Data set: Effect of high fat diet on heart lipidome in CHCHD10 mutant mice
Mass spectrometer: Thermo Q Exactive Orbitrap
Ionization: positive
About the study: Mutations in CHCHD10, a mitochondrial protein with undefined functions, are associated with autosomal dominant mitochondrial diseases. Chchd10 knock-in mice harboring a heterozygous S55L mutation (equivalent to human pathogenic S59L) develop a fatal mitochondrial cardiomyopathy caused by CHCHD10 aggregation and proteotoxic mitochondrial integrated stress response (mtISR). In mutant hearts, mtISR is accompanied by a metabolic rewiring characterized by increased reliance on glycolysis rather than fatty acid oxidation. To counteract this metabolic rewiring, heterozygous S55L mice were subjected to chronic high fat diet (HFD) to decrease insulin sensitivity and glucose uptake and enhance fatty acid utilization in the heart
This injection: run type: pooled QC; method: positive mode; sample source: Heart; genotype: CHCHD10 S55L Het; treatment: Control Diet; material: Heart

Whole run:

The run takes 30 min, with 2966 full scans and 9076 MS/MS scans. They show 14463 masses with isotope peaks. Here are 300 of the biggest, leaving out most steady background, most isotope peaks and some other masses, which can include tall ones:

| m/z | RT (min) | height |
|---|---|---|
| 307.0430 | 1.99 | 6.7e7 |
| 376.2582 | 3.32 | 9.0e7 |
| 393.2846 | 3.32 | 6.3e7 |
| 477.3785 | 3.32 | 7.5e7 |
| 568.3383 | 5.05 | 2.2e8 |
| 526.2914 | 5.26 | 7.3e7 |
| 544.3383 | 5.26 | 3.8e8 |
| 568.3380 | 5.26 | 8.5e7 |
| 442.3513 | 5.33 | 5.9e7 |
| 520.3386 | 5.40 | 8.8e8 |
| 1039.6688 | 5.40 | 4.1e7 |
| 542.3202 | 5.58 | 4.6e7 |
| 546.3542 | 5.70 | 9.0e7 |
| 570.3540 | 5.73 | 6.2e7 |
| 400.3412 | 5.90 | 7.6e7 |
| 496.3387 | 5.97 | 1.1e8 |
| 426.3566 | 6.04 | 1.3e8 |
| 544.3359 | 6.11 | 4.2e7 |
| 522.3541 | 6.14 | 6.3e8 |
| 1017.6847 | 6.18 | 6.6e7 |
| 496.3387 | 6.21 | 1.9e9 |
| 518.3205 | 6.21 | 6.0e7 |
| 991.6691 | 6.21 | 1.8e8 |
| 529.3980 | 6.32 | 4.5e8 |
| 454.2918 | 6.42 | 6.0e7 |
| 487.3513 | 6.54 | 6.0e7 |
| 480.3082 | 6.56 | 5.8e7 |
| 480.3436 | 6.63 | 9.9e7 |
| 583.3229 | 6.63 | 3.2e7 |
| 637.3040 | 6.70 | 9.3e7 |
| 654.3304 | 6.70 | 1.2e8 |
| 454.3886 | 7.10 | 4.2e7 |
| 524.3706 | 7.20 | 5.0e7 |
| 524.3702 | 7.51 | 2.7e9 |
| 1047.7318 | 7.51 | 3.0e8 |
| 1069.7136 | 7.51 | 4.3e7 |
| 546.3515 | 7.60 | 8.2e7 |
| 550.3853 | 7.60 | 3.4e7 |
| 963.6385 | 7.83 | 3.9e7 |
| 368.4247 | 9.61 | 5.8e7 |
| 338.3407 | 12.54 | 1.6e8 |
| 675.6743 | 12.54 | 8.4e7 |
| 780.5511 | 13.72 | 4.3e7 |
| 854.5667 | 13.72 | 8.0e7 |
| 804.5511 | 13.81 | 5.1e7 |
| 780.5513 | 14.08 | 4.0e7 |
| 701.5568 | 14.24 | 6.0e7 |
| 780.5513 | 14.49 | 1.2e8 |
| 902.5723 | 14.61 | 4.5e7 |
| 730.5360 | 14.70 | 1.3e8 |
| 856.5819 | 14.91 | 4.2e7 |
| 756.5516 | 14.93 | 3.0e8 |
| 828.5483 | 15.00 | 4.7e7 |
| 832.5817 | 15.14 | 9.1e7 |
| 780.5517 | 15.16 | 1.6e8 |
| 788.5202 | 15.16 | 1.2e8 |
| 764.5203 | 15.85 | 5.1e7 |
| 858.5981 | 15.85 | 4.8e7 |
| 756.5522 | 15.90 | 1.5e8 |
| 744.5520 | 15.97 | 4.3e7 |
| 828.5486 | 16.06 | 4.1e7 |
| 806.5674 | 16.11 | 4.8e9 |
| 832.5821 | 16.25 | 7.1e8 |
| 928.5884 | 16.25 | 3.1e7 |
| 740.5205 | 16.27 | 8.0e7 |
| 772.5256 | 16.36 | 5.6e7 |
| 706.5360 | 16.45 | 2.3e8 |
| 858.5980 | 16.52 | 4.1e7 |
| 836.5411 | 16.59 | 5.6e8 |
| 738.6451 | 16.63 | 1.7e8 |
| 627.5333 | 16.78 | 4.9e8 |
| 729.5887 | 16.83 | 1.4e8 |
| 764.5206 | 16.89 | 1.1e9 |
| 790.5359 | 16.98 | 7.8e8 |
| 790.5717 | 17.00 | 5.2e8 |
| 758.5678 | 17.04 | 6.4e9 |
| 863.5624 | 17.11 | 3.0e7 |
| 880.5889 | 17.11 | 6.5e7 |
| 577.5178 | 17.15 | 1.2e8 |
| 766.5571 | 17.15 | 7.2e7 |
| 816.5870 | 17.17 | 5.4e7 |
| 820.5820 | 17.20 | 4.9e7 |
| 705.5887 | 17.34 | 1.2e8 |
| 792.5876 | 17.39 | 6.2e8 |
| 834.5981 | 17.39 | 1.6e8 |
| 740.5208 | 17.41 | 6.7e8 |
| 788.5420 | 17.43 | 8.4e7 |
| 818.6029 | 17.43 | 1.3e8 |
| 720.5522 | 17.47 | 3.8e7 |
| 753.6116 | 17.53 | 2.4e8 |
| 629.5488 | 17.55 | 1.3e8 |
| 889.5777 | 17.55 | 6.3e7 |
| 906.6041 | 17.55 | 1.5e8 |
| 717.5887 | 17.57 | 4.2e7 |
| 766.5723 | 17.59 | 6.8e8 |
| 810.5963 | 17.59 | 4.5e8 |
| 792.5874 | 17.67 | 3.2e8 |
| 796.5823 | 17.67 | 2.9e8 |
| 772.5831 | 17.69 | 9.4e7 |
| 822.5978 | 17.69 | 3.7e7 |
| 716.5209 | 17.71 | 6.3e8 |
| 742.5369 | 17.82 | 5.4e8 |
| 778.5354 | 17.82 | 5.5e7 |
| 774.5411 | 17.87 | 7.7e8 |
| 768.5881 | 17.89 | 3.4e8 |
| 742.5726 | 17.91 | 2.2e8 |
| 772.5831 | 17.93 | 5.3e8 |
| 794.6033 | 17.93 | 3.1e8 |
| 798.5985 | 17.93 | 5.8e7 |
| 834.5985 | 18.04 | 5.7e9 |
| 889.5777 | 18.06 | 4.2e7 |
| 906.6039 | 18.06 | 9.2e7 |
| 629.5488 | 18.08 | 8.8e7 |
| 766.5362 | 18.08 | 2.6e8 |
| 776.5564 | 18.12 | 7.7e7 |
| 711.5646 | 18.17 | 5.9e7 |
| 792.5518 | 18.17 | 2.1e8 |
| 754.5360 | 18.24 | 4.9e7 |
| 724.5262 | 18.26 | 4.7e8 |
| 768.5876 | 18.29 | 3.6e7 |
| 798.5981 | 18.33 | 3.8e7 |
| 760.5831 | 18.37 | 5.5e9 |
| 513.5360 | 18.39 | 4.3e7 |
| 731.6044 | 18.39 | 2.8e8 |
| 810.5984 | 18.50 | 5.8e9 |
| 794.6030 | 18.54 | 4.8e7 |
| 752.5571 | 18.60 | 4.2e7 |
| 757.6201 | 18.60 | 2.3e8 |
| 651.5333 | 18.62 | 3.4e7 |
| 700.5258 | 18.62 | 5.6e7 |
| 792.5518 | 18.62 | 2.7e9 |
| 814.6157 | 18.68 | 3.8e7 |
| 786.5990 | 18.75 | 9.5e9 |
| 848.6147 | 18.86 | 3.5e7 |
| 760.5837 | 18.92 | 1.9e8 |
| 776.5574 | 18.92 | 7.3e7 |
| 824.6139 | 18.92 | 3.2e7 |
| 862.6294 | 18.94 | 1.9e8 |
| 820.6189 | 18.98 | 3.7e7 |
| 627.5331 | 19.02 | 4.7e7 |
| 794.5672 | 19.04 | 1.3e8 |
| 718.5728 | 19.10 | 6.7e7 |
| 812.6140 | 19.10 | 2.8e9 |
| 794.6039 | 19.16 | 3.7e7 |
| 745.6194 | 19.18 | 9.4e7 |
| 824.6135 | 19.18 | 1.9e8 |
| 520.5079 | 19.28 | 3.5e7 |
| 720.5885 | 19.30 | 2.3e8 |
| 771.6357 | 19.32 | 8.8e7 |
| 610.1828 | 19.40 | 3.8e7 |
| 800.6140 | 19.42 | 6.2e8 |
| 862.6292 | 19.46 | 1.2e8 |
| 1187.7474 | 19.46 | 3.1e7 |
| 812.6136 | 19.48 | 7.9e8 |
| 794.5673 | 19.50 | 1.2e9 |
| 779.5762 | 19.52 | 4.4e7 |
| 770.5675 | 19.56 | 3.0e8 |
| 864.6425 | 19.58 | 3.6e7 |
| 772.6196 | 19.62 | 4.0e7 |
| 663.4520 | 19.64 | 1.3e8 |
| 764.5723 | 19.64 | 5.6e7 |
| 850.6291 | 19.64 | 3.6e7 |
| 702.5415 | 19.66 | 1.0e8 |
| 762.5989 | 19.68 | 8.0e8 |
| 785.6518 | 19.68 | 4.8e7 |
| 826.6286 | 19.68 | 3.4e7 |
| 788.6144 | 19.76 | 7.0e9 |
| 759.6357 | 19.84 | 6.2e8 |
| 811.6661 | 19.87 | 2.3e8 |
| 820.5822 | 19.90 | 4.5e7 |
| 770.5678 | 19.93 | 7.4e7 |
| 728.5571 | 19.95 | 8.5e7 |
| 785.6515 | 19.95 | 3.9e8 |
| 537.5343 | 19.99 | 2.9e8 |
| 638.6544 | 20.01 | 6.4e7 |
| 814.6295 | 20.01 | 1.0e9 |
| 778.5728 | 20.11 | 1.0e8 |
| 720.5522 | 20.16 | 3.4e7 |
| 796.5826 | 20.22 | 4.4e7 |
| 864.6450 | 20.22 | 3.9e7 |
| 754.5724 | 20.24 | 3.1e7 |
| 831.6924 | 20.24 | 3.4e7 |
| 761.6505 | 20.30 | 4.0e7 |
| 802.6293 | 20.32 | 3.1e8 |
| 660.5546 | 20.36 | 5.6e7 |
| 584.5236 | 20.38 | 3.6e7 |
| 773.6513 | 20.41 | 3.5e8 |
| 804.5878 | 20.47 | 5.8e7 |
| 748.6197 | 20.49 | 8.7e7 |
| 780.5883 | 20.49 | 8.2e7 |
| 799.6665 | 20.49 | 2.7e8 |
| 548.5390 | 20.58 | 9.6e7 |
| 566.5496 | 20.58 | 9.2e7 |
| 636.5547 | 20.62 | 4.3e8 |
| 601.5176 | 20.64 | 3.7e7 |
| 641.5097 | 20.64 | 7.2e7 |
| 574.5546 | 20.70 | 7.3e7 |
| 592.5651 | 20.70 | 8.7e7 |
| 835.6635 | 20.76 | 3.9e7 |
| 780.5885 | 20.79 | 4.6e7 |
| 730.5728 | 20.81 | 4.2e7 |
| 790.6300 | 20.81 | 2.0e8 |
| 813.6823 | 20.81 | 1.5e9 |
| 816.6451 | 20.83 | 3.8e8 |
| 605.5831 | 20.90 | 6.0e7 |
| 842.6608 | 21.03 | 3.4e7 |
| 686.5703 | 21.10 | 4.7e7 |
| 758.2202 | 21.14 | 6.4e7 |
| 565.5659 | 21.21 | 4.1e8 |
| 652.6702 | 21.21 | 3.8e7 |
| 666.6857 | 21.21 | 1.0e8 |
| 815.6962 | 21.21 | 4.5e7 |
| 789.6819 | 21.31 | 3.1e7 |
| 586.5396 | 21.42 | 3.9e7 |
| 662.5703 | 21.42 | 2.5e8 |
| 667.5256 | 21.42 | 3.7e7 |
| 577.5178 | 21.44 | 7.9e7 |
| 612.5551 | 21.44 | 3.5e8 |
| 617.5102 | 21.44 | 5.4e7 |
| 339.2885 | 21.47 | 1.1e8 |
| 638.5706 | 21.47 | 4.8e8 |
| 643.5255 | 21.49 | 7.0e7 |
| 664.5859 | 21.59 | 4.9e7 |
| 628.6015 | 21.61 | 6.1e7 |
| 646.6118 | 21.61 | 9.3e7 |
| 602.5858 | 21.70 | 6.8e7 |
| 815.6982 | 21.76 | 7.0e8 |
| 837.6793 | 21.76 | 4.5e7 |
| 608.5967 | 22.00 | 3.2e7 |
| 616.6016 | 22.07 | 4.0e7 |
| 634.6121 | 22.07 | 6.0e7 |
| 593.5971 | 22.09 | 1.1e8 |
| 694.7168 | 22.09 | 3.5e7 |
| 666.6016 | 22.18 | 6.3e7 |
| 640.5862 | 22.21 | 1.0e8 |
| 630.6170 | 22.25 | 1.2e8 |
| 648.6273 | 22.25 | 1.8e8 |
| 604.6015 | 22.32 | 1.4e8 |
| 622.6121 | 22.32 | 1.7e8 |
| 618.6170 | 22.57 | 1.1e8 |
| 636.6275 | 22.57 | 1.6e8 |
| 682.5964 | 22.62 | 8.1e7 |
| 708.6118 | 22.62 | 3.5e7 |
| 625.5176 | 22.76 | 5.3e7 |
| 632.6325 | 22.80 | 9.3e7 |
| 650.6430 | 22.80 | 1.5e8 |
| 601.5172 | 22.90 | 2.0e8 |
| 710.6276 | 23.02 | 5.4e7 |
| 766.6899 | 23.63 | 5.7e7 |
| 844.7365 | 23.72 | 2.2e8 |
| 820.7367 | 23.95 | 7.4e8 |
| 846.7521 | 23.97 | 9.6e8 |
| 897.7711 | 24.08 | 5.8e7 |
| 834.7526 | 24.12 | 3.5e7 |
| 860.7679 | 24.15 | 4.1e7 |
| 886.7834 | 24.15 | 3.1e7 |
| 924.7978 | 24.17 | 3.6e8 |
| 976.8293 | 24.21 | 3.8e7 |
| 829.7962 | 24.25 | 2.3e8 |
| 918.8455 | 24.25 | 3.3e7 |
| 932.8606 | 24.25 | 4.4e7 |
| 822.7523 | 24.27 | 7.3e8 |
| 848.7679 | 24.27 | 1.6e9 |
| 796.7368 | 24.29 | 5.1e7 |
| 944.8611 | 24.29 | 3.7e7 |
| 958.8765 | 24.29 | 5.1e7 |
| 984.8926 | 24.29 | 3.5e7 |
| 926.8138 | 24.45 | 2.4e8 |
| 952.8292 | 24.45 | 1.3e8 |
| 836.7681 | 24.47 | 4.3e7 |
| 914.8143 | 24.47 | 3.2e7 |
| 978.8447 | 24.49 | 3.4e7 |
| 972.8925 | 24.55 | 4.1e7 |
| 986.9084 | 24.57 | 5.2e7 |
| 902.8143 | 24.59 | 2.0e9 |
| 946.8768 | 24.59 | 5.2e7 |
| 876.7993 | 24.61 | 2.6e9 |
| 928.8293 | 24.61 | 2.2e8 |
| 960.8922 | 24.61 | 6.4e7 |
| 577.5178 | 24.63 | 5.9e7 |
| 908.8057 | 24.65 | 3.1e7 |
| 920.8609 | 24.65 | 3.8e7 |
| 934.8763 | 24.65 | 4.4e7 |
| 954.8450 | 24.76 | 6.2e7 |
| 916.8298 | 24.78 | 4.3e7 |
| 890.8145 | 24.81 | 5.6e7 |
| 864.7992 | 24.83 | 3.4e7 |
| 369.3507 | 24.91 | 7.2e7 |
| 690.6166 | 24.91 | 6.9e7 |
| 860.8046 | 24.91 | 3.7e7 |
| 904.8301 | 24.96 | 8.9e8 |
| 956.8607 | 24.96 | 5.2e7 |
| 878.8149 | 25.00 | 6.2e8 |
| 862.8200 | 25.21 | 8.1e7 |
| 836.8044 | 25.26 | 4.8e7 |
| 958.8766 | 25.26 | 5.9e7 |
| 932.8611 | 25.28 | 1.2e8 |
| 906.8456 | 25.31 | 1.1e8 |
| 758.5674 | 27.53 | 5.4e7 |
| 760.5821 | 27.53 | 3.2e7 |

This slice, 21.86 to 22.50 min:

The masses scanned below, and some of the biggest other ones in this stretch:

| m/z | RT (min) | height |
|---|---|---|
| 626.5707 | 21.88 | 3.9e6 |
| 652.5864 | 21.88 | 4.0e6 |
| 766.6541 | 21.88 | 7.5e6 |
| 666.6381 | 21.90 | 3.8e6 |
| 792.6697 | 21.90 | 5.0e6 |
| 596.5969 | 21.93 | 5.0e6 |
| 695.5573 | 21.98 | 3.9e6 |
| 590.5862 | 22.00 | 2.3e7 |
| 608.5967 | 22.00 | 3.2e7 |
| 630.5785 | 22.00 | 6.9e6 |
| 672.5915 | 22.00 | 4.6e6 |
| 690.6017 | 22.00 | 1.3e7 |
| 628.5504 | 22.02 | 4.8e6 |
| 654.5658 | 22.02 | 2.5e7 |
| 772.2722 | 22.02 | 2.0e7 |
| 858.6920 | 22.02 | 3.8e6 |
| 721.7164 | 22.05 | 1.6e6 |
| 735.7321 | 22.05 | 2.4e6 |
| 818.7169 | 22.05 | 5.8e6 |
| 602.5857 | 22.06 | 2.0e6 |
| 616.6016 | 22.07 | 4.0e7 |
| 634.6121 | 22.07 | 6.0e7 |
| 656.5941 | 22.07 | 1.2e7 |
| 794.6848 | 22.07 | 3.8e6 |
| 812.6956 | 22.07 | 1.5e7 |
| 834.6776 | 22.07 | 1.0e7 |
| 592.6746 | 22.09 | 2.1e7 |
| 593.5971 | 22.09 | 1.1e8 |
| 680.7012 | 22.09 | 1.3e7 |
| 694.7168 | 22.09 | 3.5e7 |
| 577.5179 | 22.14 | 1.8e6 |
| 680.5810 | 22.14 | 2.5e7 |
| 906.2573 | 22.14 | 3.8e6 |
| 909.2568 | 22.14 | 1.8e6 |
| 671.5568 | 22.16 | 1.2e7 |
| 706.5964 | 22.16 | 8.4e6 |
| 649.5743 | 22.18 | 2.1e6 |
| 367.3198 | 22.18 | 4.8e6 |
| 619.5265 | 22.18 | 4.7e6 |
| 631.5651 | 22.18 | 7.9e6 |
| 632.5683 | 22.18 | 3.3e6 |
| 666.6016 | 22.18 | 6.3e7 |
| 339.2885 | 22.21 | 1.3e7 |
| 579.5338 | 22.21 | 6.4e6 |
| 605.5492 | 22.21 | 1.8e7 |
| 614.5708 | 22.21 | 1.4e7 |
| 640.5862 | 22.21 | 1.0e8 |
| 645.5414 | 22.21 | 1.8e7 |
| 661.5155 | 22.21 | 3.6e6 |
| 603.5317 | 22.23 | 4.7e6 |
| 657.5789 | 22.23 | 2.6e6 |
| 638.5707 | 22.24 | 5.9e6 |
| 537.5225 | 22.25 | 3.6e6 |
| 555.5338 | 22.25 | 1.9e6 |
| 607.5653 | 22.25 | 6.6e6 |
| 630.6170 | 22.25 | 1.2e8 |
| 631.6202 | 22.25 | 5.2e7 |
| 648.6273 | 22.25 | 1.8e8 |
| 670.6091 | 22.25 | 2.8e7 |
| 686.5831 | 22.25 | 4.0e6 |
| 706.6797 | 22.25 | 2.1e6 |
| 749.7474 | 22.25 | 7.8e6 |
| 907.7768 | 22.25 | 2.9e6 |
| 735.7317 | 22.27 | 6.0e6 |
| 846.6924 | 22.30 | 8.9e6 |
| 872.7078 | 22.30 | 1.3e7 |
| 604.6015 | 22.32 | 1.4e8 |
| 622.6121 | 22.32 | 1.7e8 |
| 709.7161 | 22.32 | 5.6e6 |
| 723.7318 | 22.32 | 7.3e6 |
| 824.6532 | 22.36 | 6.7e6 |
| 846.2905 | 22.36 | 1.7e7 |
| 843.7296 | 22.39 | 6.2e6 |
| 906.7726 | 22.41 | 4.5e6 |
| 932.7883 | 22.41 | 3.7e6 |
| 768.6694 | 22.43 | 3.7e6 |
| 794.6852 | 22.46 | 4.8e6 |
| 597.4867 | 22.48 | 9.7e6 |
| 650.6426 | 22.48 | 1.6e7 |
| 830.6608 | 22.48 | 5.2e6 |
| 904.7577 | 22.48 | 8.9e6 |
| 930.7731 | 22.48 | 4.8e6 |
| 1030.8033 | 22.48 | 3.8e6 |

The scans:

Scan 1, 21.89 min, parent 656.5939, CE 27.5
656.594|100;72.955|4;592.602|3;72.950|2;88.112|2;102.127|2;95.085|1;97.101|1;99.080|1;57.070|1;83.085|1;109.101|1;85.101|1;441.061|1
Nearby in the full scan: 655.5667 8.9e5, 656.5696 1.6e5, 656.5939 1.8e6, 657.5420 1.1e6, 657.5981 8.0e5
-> Ion formula C41H79NNaO3+; adduct and structure open. This ion alone may not settle the call.
Assigned peaks:
- m/z 656.594 C41H79NNaO3+ (precursor)
- m/z 592.602 C39H78NO2+ (C2HNaO lost)
- m/z 109.101 C8H13+
- m/z 102.127 C6H16N+
- m/z 99.080 C6H11O+
- m/z 97.101 C7H13+
- m/z 95.085 C7H11+
- m/z 88.112 C5H14N+
- m/z 85.101 C6H13+
- m/z 83.085 C6H11+
- m/z 57.070 C4H9+

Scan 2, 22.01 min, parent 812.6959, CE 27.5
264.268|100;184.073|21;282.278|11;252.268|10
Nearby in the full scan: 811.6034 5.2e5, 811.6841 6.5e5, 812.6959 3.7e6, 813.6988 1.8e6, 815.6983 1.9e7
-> Lipid: HexCer 18:1;O2/24:0 (C48H93NO8, [M+H]+). Double-bond positions are not determined.
Assigned peaks:
- m/z 282.278 C18H36NO+
- m/z 264.268 C18H34N+
- m/z 252.268 C17H34N+

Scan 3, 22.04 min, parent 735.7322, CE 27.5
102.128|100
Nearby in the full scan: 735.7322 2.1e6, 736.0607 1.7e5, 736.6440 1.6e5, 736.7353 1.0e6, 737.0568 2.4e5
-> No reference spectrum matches. Ranked ion formulas (unconfirmed): C47H95N2O3+, score 0.82. The first would be C47H94N2O3 as [M+H]+. Low-mass fragments fit 102.128 C6H16N+.

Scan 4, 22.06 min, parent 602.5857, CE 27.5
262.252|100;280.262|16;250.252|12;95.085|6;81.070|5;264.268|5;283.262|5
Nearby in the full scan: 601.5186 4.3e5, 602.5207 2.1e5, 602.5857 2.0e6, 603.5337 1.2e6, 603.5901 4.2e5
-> Tentatively the lipid Cer 40:2;O2 (C40H77NO3, [M+H-H2O]+).
Assigned peaks:
- m/z 283.262 C18H35O2+
- m/z 280.262 C18H34NO+
- m/z 264.268 C18H34N+
- m/z 262.252 C18H32N+
- m/z 250.252 C17H32N+
- m/z 95.085 C7H11+
- m/z 81.070 C6H9+

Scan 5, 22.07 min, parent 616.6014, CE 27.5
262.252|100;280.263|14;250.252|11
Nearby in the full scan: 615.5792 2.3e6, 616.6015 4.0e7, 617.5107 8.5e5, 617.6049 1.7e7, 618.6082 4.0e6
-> Ion formula C41H78NO2+; adduct and structure open. Likely class: Fatty Acyls.
Assigned peaks:
- m/z 280.263 C18H34NO+
- m/z 262.252 C18H32N+
- m/z 250.252 C17H32N+

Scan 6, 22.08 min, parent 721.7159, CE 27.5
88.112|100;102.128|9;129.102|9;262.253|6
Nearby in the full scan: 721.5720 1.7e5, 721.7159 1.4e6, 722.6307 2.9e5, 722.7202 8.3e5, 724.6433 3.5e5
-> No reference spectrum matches. Ranked ion formulas (unconfirmed): C46H93N2O3+, score 0.61. The first would be C46H92N2O3 as [M+H]+. Assuming C46H93N2O3+: assigned product ions: 262.253 C18H32N+, 129.102 C6H13N2O+, 102.128 C6H16N+, 88.112 C5H14N+.

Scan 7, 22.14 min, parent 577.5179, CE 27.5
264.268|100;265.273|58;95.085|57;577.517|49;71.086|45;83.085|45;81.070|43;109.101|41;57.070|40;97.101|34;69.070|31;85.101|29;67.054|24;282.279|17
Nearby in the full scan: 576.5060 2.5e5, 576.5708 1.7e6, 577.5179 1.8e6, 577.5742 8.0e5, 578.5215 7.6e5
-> Ion formula probably C37H69O4+.
Assigned peaks:
- m/z 577.517 C37H69O4+ (precursor)
- m/z 109.101 C8H13+
- m/z 97.101 C7H13+
- m/z 95.085 C7H11+
- m/z 85.101 C6H13+
- m/z 83.085 C6H11+
- m/z 81.070 C6H9+
- m/z 71.086 C5H11+
- m/z 69.070 C5H9+
- m/z 67.054 C5H7+
- m/z 57.070 C4H9+

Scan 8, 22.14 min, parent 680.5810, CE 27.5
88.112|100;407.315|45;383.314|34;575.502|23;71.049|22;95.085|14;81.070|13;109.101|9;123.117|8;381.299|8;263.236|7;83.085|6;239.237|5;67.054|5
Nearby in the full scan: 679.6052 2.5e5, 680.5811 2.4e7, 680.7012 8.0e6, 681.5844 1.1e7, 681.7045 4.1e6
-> Ion formula C41H78NO6+; adduct and structure open. Likely class: Glycerolipids.
Assigned peaks:
- m/z 575.502 C37H67O4+ (C4H11NO2 lost)
- m/z 407.315 C25H43O4+
- m/z 383.314 C23H43O4+
- m/z 381.299 C23H41O4+
- m/z 263.236 C18H31O+
- m/z 239.237 C16H31O+
- m/z 123.117 C9H15+
- m/z 109.101 C8H13+
- m/z 95.085 C7H11+
- m/z 83.085 C6H11+
- m/z 81.070 C6H9+
- m/z 71.049 C4H7O+
- m/z 67.054 C5H7+

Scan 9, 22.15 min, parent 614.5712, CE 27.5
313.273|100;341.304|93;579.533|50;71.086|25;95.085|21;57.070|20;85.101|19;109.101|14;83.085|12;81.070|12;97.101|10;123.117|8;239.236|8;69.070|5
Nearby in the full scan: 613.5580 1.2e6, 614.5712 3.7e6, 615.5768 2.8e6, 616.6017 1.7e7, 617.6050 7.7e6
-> The fragments point to diacylglycerol: DG 16:0_18:0, C37H72O5, [M+NH4]+.
Assigned peaks:
- m/z 579.533 C37H71O4+ (H2O + NH3 lost)
- m/z 341.304 C21H41O3+
- m/z 313.273 C19H37O3+
- m/z 239.236 C16H31O+
- m/z 123.117 C9H15+
- m/z 109.101 C8H13+
- m/z 97.101 C7H13+
- m/z 95.085 C7H11+
- m/z 85.101 C6H13+
- m/z 83.085 C6H11+
- m/z 81.070 C6H9+
- m/z 71.086 C5H11+
- m/z 69.070 C5H9+
- m/z 57.070 C4H9+

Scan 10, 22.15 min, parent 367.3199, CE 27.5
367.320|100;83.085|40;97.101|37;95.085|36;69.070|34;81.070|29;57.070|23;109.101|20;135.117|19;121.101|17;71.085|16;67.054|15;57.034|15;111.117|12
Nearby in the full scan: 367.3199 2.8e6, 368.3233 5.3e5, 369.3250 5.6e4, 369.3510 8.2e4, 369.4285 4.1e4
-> Ion formula C23H43O3+; adduct and structure open. Likely class: Glycerolipids.
Assigned peaks:
- m/z 367.320 C23H43O3+ (precursor)
- m/z 135.117 C10H15+
- m/z 121.101 C9H13+
- m/z 111.117 C8H15+
- m/z 109.101 C8H13+
- m/z 97.101 C7H13+
- m/z 95.085 C7H11+
- m/z 83.085 C6H11+
- m/z 81.070 C6H9+
- m/z 71.085 C5H11+
- m/z 69.070 C5H9+
- m/z 67.054 C5H7+
- m/z 57.070 C4H9+
- m/z 57.034 C3H5O+

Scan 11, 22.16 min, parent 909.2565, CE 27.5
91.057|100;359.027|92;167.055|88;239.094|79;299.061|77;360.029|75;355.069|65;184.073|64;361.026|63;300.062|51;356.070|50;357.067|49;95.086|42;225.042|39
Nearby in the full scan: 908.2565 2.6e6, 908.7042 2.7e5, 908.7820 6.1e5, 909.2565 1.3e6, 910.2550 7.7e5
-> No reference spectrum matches. No formula scored well. Low-mass fragments fit 95.086 C7H11+.

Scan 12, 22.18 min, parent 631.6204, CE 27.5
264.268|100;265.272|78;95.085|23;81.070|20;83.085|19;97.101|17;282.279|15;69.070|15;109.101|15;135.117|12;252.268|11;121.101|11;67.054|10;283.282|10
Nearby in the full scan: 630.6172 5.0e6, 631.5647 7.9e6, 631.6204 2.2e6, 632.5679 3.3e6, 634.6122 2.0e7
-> Tentatively the lipid Cer 42:2;O2 (C42H81NO3, [M+H-H2O]+). The selected precursor is its M+1 isotope peak. The spectrum may be mixed.

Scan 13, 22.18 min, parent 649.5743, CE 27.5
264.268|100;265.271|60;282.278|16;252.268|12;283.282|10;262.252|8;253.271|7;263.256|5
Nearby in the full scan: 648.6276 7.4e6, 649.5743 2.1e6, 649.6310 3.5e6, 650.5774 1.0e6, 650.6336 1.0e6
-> Ion formula C41H77O5+; adduct and structure open. This ion alone may not settle the call. Some main peaks are unassigned, so the spectrum may be mixed. The spectrum may be mixed.

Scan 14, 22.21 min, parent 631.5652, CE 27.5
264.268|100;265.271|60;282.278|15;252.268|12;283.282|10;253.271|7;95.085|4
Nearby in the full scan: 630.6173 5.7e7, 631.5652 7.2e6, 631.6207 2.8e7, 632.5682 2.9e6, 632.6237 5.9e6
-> Ion formula C41H75O4+; adduct and structure open. This scan alone may not settle the call. Some main peaks are unassigned, so the spectrum may be mixed. The spectrum may be mixed.

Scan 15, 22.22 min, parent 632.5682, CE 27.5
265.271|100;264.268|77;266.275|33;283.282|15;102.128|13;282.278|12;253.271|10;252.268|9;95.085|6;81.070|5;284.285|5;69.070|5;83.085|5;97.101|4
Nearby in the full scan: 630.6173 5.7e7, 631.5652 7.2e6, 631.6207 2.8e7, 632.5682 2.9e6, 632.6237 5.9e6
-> Ion formula probably C41H75O4+. The selected precursor is its M+1 isotope peak. The spectrum may be mixed.

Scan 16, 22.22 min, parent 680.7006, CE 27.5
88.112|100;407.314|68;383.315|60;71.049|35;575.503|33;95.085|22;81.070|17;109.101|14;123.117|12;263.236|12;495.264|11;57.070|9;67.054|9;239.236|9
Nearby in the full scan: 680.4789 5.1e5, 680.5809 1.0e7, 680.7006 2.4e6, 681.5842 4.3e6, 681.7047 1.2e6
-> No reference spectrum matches. No formula scored well. Low-mass fragments fit 123.117 C9H15+, 109.101 C8H13+, 95.085 C7H11+, 88.112 C5H14N+, 81.070 C6H9+, 71.049 C4H7O+, 67.054 C5H7+, 57.070 C4H9+. The spectrum may be mixed.

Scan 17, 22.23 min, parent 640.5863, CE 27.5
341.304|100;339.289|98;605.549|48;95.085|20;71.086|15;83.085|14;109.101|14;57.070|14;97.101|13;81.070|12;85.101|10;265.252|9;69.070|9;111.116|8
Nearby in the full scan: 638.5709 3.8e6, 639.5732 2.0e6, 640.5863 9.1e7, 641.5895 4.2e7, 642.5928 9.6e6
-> The fragments point to diacylglycerol: DG 18:0_18:1, C39H74O5, [M+NH4]+. Chain lengths come from the fragments; sn-positions and double-bond positions are open.
Assigned peaks:
- m/z 605.549 C39H73O4+ (H2O + NH3 lost)
- m/z 341.304 C21H41O3+
- m/z 339.289 C21H39O3+
- m/z 265.252 C18H33O+
- m/z 111.116 C8H15+
- m/z 109.101 C8H13+
- m/z 97.101 C7H13+
- m/z 95.085 C7H11+
- m/z 85.101 C6H13+
- m/z 83.085 C6H11+
- m/z 81.070 C6H9+
- m/z 71.086 C5H11+
- m/z 69.070 C5H9+
- m/z 57.070 C4H9+

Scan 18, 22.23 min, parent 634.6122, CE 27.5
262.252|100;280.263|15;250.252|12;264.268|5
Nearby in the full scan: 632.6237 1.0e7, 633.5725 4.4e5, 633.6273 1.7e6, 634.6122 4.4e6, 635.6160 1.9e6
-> Tentatively the lipid Cer 41:2;O2 (C41H79NO3, [M+H]+).
Assigned peaks:
- m/z 280.263 C18H34NO+
- m/z 264.268 C18H34N+
- m/z 262.252 C18H32N+
- m/z 250.252 C17H32N+

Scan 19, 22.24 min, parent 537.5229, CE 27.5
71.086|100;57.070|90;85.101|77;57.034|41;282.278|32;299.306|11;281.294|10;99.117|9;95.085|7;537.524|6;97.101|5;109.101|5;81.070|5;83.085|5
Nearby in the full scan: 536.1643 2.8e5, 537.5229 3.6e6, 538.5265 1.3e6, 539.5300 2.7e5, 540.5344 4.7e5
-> Ion formula probably C35H69O3+.
Assigned peaks:
- m/z 537.524 C35H69O3+ (precursor)
- m/z 109.101 C8H13+
- m/z 99.117 C7H15+
- m/z 97.101 C7H13+
- m/z 95.085 C7H11+
- m/z 85.101 C6H13+
- m/z 83.085 C6H11+
- m/z 81.070 C6H9+
- m/z 71.086 C5H11+
- m/z 57.070 C4H9+
- m/z 57.034 C3H5O+

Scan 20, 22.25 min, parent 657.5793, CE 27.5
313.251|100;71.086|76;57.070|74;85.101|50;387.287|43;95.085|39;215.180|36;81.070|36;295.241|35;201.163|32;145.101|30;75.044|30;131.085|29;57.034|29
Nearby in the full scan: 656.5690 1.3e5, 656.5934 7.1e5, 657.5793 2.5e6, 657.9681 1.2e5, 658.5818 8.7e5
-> Ion formula C43H77O4+; adduct and structure open. Likely class: Glycerolipids.
Assigned peaks:
- m/z 313.251 C22H33O+
- m/z 295.241 C22H31+
- m/z 215.180 C16H23+
- m/z 201.163 C15H21+
- m/z 145.101 C11H13+
- m/z 131.085 C10H11+
- m/z 95.085 C7H11+
- m/z 85.101 C6H13+
- m/z 81.070 C6H9+
- m/z 75.044 C3H7O2+
- m/z 71.086 C5H11+
- m/z 57.070 C4H9+
- m/z 57.034 C3H5O+

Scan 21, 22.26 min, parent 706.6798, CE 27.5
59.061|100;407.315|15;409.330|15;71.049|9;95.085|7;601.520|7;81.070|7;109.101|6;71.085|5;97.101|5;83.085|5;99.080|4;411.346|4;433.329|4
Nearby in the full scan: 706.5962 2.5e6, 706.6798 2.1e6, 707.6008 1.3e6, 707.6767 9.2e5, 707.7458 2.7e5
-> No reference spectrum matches. Ranked ion formulas (unconfirmed): C44H88N3O3+, score 0.26. Low-mass fragments fit 109.101 C8H13+, 95.085 C7H11+, 81.070 C6H9+, 71.085 C5H11+, 71.049 C4H7O+, 59.061 C2H7N2+. The spectrum may be mixed.

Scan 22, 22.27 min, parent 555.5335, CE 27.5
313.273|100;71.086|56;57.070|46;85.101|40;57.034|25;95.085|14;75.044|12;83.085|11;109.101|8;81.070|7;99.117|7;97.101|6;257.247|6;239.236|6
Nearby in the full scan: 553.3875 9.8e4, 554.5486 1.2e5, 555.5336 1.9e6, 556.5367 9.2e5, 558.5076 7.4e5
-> Ion formula C35H71O4+; adduct and structure open. Likely class: Glycerolipids.
Assigned peaks:
- m/z 313.273 C19H37O3+
- m/z 257.247 C16H33O2+
- m/z 239.236 C16H31O+
- m/z 109.101 C8H13+
- m/z 99.117 C7H15+
- m/z 97.101 C7H13+
- m/z 95.085 C7H11+
- m/z 85.101 C6H13+
- m/z 83.085 C6H11+
- m/z 81.070 C6H9+
- m/z 75.044 C3H7O2+
- m/z 71.086 C5H11+
- m/z 57.070 C4H9+
- m/z 57.034 C3H5O+

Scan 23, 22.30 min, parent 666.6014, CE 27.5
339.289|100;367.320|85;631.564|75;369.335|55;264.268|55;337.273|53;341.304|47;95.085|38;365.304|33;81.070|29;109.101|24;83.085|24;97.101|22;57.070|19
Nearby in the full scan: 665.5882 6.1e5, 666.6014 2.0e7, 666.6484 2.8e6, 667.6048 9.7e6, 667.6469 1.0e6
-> Ion formula C41H80NO5+; adduct and structure open.
Assigned peaks:
- m/z 631.564 C41H75O4+ (H2O + NH3 lost)
- m/z 369.335 C23H45O3+
- m/z 367.320 C23H43O3+
- m/z 365.304 C23H41O3+
- m/z 341.304 C21H41O3+
- m/z 339.289 C21H39O3+
- m/z 337.273 C21H37O3+
- m/z 264.268 C18H34N+
- m/z 109.101 C8H13+
- m/z 97.101 C7H13+
- m/z 95.085 C7H11+
- m/z 83.085 C6H11+
- m/z 81.070 C6H9+
- m/z 57.070 C4H9+

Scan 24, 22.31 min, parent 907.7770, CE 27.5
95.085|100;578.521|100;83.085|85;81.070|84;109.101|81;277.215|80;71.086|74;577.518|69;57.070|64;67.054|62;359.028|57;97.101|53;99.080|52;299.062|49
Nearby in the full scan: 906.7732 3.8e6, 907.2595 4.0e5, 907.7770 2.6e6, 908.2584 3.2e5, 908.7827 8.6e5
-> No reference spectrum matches. No formula scored well. Low-mass fragments fit 109.101 C8H13+, 99.080 C6H11O+, 97.101 C7H13+, 95.085 C7H11+, 83.085 C6H11+, 81.070 C6H9+, 71.086 C5H11+, 67.054 C5H7+, 57.070 C4H9+.

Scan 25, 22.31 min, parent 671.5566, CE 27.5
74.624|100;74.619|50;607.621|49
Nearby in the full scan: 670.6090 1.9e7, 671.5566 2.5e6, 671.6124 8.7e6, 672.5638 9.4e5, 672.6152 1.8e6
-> Comes out with scan 23, and the two masses fit one molecule, C41H76O5, as [M+NH4]+ there and [M+Na]+ here. That would make the ion C41H76NaO5+.

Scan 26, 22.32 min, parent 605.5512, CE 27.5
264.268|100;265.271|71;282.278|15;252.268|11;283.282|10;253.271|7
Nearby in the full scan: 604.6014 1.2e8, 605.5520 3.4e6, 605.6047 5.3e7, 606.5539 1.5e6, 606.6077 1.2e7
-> Comes out with scan 17, and the two masses fit one molecule, C39H74O5, as [M+NH4]+ there and [M+H-H2O]+ here. The ion is then C39H73O4+.

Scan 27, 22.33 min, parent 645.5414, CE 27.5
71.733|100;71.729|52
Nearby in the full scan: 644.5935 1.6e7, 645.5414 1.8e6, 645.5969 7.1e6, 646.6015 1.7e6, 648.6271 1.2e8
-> Appears at about the same time as scan 17, and the two masses fit one molecule, C39H74O5, as [M+NH4]+ there and [M+Na]+ here. The ion is then C39H74NaO5+.

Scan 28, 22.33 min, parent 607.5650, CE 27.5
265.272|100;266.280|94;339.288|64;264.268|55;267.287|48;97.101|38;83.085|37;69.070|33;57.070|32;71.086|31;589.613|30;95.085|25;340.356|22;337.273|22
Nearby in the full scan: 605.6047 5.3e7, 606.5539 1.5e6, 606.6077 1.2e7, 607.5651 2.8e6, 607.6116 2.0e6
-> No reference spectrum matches. No formula scored well. Low-mass fragments fit 97.101 C7H13+, 95.085 C7H11+, 83.085 C6H11+, 71.086 C5H11+, 69.070 C5H9+, 57.070 C4H9+.

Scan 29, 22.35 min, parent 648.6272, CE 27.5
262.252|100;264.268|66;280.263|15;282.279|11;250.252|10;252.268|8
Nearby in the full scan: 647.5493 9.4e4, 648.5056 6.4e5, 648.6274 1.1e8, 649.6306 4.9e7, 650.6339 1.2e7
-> Lipid: Cer 42:2;O2 (C42H81NO3, [M+H]+).
Assigned peaks:
- m/z 282.279 C18H36NO+
- m/z 280.263 C18H34NO+
- m/z 264.268 C18H34N+
- m/z 262.252 C18H32N+
- m/z 252.268 C17H34N+
- m/z 250.252 C17H32N+

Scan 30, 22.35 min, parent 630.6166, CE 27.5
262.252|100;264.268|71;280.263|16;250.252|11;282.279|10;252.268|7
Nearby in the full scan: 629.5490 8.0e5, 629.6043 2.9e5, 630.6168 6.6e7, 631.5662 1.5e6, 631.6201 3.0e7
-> Elutes with scan 29, and together they fit one molecule, C42H81NO3, as [M+H]+ there and [M+H-H2O]+ here. ceramide; Cer 42:2;O2; C42H81NO3; [M+H-H2O]+.
Assigned peaks:
- m/z 282.279 C18H36NO+
- m/z 280.263 C18H34NO+
- m/z 264.268 C18H34N+
- m/z 262.252 C18H32N+
- m/z 252.268 C17H34N+
- m/z 250.252 C17H32N+

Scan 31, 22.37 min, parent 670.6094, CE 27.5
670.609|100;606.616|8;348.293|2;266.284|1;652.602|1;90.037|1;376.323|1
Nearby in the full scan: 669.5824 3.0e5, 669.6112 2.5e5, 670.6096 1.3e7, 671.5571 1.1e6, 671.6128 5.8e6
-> Comes out with scan 29, and together they fit one molecule, C42H81NO3, as [M+H]+ there and [M+Na]+ here. Lipid Cer 42:2;O2 (C42H81NO3, [M+Na]+); chains and positions are not fixed. This ion alone may not settle the call.
Assigned peaks:
- m/z 670.609 C42H81NNaO3+ (precursor)
- m/z 606.616 C40H80NO2+ (C2HNaO lost)
- m/z 266.284 C18H36N+

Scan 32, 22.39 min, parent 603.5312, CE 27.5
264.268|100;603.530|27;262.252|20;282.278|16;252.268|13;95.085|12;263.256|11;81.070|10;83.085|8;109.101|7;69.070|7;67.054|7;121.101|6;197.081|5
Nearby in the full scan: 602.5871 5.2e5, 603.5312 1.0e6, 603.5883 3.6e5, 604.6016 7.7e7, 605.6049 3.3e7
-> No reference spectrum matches. No formula scored well. Low-mass fragments fit 121.101 C9H13+, 109.101 C8H13+, 95.085 C7H11+, 83.085 C6H11+, 81.070 C6H9+, 69.070 C5H9+, 67.054 C5H7+.

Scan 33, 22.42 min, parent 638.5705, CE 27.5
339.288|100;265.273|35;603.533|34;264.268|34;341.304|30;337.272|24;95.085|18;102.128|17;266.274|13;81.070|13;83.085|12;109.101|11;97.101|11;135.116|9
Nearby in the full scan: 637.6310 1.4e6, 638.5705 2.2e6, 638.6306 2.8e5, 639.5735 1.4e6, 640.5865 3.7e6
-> Ion formula C39H76NO5+; adduct and structure open. Likely class: Glycerolipids.
Assigned peaks:
- m/z 603.533 C39H71O4+ (H2O + NH3 lost)
- m/z 341.304 C21H41O3+
- m/z 339.288 C21H39O3+
- m/z 337.272 C21H37O3+
- m/z 264.268 C18H34N+
- m/z 135.116 C10H15+
- m/z 109.101 C8H13+
- m/z 97.101 C7H13+
- m/z 95.085 C7H11+
- m/z 83.085 C6H11+
- m/z 81.070 C6H9+

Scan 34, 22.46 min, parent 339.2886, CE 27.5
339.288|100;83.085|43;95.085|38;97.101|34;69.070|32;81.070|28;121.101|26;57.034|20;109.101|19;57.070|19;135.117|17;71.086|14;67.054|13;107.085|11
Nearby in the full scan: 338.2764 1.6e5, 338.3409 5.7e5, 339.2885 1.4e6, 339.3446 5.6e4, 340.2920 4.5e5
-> Ion formula C21H39O3+; adduct and structure open. Likely class: Glycerolipids. May be an in-source fragment.
Assigned peaks:
- m/z 339.288 C21H39O3+ (precursor)
- m/z 135.117 C10H15+
- m/z 121.101 C9H13+
- m/z 109.101 C8H13+
- m/z 107.085 C8H11+
- m/z 97.101 C7H13+
- m/z 95.085 C7H11+
- m/z 83.085 C6H11+
- m/z 81.070 C6H9+
- m/z 71.086 C5H11+
- m/z 69.070 C5H9+
- m/z 67.054 C5H7+
- m/z 57.070 C4H9+
- m/z 57.034 C3H5O+

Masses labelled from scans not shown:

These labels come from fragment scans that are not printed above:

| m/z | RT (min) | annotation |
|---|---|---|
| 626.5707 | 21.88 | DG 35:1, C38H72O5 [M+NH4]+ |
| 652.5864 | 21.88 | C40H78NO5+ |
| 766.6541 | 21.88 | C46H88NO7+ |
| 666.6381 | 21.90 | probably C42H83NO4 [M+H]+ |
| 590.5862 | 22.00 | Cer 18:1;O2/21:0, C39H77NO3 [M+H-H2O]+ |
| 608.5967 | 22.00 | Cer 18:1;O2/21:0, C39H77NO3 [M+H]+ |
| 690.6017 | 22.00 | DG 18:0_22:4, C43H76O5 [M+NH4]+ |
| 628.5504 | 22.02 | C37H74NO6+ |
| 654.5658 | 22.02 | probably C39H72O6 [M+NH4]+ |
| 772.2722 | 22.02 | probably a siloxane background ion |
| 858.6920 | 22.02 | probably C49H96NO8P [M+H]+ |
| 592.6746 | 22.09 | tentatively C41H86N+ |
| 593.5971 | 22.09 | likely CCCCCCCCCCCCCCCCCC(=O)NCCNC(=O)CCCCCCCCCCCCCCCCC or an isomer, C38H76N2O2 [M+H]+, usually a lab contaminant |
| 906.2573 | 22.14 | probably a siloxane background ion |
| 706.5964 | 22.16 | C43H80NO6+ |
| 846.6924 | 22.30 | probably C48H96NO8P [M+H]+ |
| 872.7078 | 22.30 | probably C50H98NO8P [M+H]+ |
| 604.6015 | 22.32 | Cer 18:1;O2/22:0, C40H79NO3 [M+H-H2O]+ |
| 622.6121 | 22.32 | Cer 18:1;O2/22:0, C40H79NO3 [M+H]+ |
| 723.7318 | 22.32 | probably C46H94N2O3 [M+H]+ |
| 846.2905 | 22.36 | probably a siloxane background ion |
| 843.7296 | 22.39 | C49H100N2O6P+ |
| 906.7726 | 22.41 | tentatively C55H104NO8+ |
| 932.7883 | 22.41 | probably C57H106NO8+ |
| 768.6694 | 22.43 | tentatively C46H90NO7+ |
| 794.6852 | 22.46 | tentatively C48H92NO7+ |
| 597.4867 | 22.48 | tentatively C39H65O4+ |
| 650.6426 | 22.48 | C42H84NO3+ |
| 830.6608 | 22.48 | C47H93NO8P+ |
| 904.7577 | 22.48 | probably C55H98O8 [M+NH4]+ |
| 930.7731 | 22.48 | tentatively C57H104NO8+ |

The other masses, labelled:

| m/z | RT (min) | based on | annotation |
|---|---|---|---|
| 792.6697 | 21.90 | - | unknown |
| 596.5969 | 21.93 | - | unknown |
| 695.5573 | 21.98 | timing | probably [M+Na]+ of the molecule that gives 690.6017 (DG 18:0_22:4) |
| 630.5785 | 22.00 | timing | probably [M+Na]+ of the molecule that gives 608.5967 (Cer 18:1;O2/21:0) |
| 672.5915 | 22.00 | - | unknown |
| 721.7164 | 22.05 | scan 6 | unknown |
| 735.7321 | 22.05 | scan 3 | unknown |
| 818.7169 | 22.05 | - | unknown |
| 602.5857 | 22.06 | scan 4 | tentatively Cer 40:2;O2, C40H77NO3 [M+H-H2O]+ |
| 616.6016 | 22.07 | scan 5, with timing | probably [M+H-H2O]+ of the molecule that gives 634.6121 (tentatively Cer 41:2;O2) |
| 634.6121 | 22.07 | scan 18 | tentatively Cer 41:2;O2, C41H79NO3 [M+H]+ |
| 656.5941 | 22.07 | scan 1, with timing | probably [M+Na]+ of the molecule that gives 634.6121 (tentatively Cer 41:2;O2) |
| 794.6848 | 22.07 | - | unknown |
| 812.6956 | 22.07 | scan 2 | HexCer 18:1;O2/24:0, C48H93NO8 [M+H]+ |
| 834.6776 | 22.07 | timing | probably [M+Na]+ of the molecule that gives 812.6956 (HexCer 18:1;O2/24:0) |
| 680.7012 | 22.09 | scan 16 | unknown |
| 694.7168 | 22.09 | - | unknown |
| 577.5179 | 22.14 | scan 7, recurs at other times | tentatively C37H69O4+ (perhaps background, or a peak's tail) |
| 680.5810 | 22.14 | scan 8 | C41H78NO6+ |
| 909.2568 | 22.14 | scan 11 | unknown |
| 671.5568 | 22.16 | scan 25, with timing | probably [M+Na]+ of the molecule that gives 666.6016 (C41H76O5) |
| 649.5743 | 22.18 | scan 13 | probably C41H77O5+ (the spectrum may be mixed) |
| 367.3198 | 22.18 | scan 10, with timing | C23H43O3+, probably an in-source fragment of the molecule that gives 666.6016 (C41H76O5) |
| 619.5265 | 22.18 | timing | probably [M+Na]+ of the molecule that gives 614.5708 (DG 16:0_18:0) |
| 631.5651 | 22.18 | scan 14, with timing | probably [M+H-H2O]+ of the molecule that gives 666.6016 (C41H76O5) |
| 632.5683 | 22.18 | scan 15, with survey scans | probably an isotope peak of 631.5651 |
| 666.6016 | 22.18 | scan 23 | C41H80NO5+, which with 671.5568, 631.5651 and 367.3198 fits [M+NH4]+ of C41H76O5 |
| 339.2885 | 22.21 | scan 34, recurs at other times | C21H39O3+ (perhaps background, or a peak's tail) |
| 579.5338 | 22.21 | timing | probably [M+H-H2O]+ of the molecule that gives 614.5708 (DG 16:0_18:0) |
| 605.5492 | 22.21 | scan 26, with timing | probably [M+H-H2O]+ of the molecule that gives 640.5862 (DG 18:0_18:1) |
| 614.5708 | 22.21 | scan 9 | DG 16:0_18:0, C37H72O5 [M+NH4]+ |
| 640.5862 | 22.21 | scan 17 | DG 18:0_18:1, C39H74O5 [M+NH4]+ |
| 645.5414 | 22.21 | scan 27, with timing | probably [M+Na]+ of the molecule that gives 640.5862 (DG 18:0_18:1) |
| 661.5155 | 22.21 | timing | probably [M+K]+ of the molecule that gives 640.5862 (DG 18:0_18:1) |
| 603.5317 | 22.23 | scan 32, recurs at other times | unknown (perhaps background, or a peak's tail) |
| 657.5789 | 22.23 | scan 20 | C43H77O4+ |
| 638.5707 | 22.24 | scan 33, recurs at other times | C39H76NO5+ (perhaps background, or a peak's tail) |
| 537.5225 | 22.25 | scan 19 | tentatively C35H69O3+ |
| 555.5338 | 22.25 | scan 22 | C35H71O4+ |
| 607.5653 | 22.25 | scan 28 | unknown |
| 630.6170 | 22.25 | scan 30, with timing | probably [M+H-H2O]+ of the molecule that gives 648.6273 (Cer 42:2;O2) |
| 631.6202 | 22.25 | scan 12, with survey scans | probably an isotope peak of 630.6170 |
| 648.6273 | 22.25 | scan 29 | Cer 42:2;O2, C42H81NO3 [M+H]+ |
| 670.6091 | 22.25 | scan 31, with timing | probably [M+Na]+ of the molecule that gives 648.6273 (Cer 42:2;O2) |
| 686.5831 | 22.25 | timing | probably [M+K]+ of the molecule that gives 648.6273 (Cer 42:2;O2) |
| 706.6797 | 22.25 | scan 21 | unknown |
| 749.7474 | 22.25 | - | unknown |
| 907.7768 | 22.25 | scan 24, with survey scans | probably an isotope peak of 906.7726 |
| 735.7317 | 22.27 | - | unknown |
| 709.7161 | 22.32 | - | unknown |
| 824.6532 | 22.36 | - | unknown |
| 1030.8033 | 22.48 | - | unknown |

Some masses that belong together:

- At 22.00 min, 2 masses probably come from one molecule, Cer 18:1;O2/21:0 (C39H77NO3): 608.5967 [M+H]+ and 630.5785 [M+Na]+.
- At 22.00 min, 2 masses probably come from one molecule, DG 18:0_22:4 (C43H76O5): 690.6017 [M+NH4]+ and 695.5573 [M+Na]+.
- At 22.07 min, 2 masses probably come from one molecule, HexCer 18:1;O2/24:0 (C48H93NO8): 812.6956 [M+H]+ and 834.6776 [M+Na]+.
- At 22.07 min, 3 masses probably come from one molecule, tentatively Cer 41:2;O2 (C41H79NO3): 634.6121 [M+H]+, 656.5941 [M+Na]+ and 616.6016 [M+H-H2O]+.
- At 22.18 min, 4 masses probably come from one molecule, C41H76O5: 666.6016 [M+NH4]+, 671.5568 [M+Na]+, 631.5651 [M+H-H2O]+ and 367.3198 fragment.
- At 22.21 min, 4 masses probably come from one molecule, DG 18:0_18:1 (C39H74O5): 640.5862 [M+NH4]+, 645.5414 [M+Na]+, 661.5155 [M+K]+ and 605.5492 [M+H-H2O]+.
- At 22.21 min, 3 masses probably come from one molecule, DG 16:0_18:0 (C37H72O5): 614.5708 [M+NH4]+, 619.5265 [M+Na]+ and 579.5338 [M+H-H2O]+.
- At 22.25 min, 4 masses probably come from one molecule, Cer 42:2;O2 (C42H81NO3): 648.6273 [M+H]+, 670.6091 [M+Na]+, 686.5831 [M+K]+ and 630.6170 [M+H-H2O]+.